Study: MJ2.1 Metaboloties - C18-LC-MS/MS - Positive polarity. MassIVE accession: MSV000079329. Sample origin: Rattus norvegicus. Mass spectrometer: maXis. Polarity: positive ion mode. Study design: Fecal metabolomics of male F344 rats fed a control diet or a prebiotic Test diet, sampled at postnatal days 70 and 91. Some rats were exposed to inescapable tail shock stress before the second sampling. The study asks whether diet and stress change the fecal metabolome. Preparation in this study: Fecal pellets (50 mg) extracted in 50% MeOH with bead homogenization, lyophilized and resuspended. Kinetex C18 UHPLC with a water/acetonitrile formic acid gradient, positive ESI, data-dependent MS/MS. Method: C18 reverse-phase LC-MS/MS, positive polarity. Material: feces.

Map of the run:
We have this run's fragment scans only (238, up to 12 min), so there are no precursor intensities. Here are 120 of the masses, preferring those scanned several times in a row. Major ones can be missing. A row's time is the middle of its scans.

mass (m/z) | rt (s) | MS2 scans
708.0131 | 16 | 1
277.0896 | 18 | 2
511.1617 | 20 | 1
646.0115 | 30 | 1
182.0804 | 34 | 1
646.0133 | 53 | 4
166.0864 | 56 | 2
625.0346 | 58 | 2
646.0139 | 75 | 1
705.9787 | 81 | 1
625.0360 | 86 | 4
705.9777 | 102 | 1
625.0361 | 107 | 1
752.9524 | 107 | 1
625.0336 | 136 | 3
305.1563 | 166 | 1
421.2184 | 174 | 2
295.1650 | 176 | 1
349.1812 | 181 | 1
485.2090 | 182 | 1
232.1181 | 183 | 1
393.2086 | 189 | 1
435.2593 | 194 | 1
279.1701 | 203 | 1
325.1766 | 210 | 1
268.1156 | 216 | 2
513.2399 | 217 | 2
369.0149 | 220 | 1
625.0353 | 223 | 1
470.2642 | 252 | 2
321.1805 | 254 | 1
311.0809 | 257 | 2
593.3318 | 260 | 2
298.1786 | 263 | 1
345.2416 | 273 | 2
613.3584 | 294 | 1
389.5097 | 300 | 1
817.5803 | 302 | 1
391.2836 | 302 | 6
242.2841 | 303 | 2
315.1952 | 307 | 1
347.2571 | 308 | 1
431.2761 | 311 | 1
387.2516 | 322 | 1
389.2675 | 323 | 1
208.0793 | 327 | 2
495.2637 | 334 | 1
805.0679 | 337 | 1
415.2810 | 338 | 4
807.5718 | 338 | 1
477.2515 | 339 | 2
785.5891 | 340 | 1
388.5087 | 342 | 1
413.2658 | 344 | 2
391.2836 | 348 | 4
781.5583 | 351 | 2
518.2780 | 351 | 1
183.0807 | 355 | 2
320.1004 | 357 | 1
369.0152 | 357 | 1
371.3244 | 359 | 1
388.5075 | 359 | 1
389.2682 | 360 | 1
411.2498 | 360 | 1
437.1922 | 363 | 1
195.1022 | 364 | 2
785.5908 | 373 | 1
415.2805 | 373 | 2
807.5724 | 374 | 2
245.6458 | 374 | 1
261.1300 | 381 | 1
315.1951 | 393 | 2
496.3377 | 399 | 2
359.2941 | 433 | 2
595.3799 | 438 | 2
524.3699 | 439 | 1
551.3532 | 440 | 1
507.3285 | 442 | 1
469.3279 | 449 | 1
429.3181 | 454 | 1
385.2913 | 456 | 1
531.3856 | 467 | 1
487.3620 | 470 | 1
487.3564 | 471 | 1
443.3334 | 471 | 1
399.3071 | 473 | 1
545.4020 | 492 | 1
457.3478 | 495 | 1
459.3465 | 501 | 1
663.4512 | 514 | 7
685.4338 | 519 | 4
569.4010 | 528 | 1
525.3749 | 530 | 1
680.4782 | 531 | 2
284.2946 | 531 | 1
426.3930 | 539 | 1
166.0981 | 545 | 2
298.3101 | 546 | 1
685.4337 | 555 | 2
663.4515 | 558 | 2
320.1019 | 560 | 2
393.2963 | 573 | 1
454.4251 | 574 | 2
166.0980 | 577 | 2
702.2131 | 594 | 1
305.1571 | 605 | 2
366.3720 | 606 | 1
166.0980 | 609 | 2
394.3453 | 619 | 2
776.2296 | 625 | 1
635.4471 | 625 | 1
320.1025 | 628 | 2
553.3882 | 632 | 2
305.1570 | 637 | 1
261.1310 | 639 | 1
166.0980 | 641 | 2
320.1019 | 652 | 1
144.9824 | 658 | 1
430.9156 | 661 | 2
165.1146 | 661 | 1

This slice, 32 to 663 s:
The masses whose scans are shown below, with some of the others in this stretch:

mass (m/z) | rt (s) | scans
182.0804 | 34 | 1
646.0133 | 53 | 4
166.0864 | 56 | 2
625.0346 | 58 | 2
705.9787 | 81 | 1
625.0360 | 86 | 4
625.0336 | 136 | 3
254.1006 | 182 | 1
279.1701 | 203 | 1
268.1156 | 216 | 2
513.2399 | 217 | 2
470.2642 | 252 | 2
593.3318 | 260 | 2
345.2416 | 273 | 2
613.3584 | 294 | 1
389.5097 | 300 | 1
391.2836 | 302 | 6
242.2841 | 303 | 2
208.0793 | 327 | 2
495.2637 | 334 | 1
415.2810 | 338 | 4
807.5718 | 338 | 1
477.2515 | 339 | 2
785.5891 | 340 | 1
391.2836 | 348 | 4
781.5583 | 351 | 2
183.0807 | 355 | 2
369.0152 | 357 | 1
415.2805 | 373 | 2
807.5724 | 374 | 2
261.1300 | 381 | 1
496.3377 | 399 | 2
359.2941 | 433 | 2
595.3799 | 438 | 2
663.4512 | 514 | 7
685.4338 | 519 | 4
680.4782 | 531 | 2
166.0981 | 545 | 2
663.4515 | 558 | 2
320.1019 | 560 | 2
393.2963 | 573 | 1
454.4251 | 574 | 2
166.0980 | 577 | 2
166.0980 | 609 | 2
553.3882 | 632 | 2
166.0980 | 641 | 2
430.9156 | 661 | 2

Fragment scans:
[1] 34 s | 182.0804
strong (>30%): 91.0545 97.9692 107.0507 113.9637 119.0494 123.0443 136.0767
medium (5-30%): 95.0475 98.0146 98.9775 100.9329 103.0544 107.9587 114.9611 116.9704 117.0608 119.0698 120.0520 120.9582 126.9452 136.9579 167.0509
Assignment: Composition C9H12NO3+; not identified further. Much of the strong signal is not assigned to this ion.

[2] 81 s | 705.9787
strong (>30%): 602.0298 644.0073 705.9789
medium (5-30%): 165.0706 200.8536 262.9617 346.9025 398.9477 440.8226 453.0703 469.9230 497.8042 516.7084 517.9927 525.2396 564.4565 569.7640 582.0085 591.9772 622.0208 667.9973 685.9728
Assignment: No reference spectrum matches. No formula scored well. Mass differences fit HF to 685.9728. By mass alone: 165.0706 C13H9+.

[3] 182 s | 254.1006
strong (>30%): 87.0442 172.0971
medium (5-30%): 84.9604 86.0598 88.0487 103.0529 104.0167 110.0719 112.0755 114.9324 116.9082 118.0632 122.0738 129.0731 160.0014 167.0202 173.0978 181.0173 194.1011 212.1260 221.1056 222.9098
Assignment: Ion formula probably C10H17NNaO5+. This ion alone may not settle the call. Confidence 0.82.
Peak assignments:
172.0971 C8H14NO3+ (loss of C2H3NaO2)
118.0632 C6H9NNa+
112.0755 C6H10NO+
87.0442 C4H7O2+
86.0598 C4H8NO+

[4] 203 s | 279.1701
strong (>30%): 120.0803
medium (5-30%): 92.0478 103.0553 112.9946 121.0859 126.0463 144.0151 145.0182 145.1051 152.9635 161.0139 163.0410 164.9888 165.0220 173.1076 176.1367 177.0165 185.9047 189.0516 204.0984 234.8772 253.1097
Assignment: Likely formula C15H22N2O3 ([M+H]+, ion C15H23N2O3+). Confidence 0.80.
Peak assignments:
173.1076 C11H13N2+
120.0803 C8H10N+

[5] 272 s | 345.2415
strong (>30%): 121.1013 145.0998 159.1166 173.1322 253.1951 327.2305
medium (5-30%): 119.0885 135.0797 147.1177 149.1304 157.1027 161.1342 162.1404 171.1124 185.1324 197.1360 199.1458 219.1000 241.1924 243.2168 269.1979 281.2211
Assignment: Composition C22H33O3+; not identified further.

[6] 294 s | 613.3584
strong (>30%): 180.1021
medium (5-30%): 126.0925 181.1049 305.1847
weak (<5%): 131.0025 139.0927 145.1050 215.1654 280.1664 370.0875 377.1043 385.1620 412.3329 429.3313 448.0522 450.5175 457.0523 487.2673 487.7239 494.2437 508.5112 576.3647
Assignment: Ion formula probably C33H49N4O7+. Confidence 0.80.
Peak assignments:
305.1847 C17H25N2O3+
180.1021 C10H14NO2+

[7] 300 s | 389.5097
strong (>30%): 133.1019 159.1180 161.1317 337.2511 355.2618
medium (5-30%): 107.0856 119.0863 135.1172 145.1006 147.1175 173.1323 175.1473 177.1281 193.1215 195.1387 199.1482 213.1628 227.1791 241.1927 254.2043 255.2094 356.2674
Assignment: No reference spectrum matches. No formula scored well. By mass alone: 173.1323 C13H17+, 147.1175 C11H15+, 145.1006 C11H13+, 135.1172 C10H15+, 133.1019 C10H13+, 119.0863 C9H11+, 107.0856 C8H11+.

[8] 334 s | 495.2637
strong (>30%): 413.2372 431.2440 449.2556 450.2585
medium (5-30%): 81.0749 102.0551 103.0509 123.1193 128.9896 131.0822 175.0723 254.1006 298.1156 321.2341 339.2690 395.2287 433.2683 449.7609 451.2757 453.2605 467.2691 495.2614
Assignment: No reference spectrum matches. No formula scored well. Mass differences fit CO to 467.2691, CO2 to 451.2757. By mass alone: 102.0551 C4H8NO2+.

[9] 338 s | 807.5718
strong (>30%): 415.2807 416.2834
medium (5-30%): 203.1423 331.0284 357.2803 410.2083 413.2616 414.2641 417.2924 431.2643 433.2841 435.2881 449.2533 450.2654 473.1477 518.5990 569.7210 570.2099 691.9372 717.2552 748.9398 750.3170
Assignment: Ion formula probably C48H80NaO8+. Confidence 0.90.
Peak assignments:
431.2643 C22H39O8+
415.2807 C24H40NaO4+
357.2803 C24H37O2+
203.1423 C14H19O+

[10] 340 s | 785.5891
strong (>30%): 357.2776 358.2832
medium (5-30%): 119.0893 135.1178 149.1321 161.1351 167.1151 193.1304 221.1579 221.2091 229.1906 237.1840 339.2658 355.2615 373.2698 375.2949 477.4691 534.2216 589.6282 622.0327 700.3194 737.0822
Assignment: Ion formula probably C48H81O8+.

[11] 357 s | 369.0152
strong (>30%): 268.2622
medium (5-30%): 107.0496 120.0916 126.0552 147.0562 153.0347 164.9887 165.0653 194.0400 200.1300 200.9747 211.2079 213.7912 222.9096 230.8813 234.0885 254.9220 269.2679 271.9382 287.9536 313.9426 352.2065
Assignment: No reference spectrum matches. No formula scored well. By mass alone: 126.0552 C6H8NO2+, 107.0496 C7H7O+.

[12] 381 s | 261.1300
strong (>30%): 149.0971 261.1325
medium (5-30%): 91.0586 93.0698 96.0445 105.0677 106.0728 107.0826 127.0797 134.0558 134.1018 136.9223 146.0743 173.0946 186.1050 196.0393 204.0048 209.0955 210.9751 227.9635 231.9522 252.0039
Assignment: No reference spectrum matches. No formula scored well. By mass alone: 93.0698 C7H9+.

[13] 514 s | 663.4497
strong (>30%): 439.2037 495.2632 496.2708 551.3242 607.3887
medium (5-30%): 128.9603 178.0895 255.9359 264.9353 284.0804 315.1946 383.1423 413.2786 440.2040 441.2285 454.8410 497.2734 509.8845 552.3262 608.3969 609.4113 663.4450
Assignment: Composition C42H64O4P+; not identified further. This scan alone may not settle the call.

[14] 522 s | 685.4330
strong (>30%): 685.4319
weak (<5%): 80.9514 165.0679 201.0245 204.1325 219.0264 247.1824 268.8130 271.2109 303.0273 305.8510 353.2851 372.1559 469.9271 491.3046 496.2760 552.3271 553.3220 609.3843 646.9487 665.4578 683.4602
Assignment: Ion formula probably C42H63NaO4P+. This ion alone may not settle the call.

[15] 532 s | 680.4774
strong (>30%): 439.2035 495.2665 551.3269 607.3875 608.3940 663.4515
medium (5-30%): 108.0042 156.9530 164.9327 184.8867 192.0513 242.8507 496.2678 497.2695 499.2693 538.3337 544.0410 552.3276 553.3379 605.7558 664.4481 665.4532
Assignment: Likely Tris(2,4-di-tert-butylphenyl)phosphate, CC(C)(C)c1ccc(OP(=O)(Oc2ccc(C(C)(C)C)cc2C(C)(C)C)Oc2ccc(C(C)(C)C)cc2C(C)(C)C)c(C(C)(C)C)c1 (C42H63O4P, [M+NH4]+). Confidence 0.77. Likely class: Organic phosphoric acids and derivatives.
Ranked candidates for C42H63O4P [M+NH4]+:
Tris(2,4-di-tert-butylphenyl)phosphate, CC(C)(C)c1ccc(OP(=O)(Oc2ccc(C(C)(C)C)cc2C(C)(C)C)Oc2ccc(C(C)(C)C)cc2C(C)(C)C)c(C(C)(C)C)c1: 0.77
something else: 0.23
Peak assignments:
664.4481 C41H63NO4P+ (loss of CH4)
663.4515 C42H64O4P+ (loss of NH3)
551.3269 C34H48O4P+
495.2665 C30H40O4P+
439.2035 C26H32O4P+

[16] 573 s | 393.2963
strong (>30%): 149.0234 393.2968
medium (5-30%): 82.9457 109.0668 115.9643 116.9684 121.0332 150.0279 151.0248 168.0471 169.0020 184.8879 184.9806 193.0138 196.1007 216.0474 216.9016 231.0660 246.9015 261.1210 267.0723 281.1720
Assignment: Ion formula probably C22H42NaO4+. This scan alone may not settle the call.

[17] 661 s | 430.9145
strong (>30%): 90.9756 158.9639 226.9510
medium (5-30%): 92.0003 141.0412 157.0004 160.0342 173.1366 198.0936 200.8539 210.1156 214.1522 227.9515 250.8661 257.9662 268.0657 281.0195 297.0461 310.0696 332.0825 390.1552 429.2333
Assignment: Likely salt cluster ion. This scan alone may not settle the call. Confidence 0.70.

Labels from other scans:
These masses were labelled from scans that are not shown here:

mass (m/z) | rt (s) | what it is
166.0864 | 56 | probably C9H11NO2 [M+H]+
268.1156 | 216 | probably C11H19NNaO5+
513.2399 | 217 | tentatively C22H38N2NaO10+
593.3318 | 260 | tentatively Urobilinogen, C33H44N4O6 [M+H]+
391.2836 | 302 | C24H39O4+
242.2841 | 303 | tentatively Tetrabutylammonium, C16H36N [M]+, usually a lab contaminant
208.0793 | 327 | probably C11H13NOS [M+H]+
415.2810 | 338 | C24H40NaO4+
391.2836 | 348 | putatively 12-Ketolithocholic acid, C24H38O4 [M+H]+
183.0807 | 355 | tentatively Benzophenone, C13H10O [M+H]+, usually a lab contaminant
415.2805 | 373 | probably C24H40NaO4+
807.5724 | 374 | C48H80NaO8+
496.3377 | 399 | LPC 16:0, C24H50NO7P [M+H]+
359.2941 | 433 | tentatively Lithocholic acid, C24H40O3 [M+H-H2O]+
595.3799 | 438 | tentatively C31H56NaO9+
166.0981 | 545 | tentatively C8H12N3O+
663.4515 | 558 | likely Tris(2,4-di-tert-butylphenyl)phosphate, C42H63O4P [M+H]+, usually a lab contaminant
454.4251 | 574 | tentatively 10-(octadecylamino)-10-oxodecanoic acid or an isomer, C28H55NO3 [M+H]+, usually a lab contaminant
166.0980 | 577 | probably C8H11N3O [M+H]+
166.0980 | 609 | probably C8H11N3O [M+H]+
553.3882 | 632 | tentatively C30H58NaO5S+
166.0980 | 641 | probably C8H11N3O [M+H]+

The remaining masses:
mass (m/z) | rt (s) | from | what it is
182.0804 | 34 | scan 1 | probably C9H12NO3+ (the spectrum may be mixed)
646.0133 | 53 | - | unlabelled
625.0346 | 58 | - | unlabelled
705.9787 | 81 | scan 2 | unlabelled
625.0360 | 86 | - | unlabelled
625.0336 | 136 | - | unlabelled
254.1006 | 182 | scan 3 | tentatively C10H17NNaO5+
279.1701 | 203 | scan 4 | probably C15H22N2O3 [M+H]+
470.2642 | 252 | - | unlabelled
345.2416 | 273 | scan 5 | probably C22H33O3+
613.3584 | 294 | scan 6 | tentatively C33H49N4O7+
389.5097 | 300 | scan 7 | unlabelled
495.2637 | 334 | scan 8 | unlabelled
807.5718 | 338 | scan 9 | tentatively C48H80NaO8+
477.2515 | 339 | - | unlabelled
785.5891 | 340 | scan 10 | tentatively C48H81O8+
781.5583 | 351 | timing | probably [2M+H]+ of the molecule that gives 391.2836 (putatively 12-Ketolithocholic acid)
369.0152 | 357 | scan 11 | unlabelled
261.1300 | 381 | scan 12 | unlabelled
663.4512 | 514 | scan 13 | probably C42H64O4P+
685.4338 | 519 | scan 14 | tentatively C42H63NaO4P+
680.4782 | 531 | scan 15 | likely Tris(2,4-di-tert-butylphenyl)phosphate, C42H63O4P [M+NH4]+, usually a lab contaminant
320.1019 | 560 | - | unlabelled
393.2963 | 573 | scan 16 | tentatively C22H42NaO4+
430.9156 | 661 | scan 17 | probably a salt cluster ion

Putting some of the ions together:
- At 348 s, 2 masses probably come from one molecule, putatively 12-Ketolithocholic acid (C24H38O4): 391.2836 [M+H]+ and 781.5583 [2M+H]+.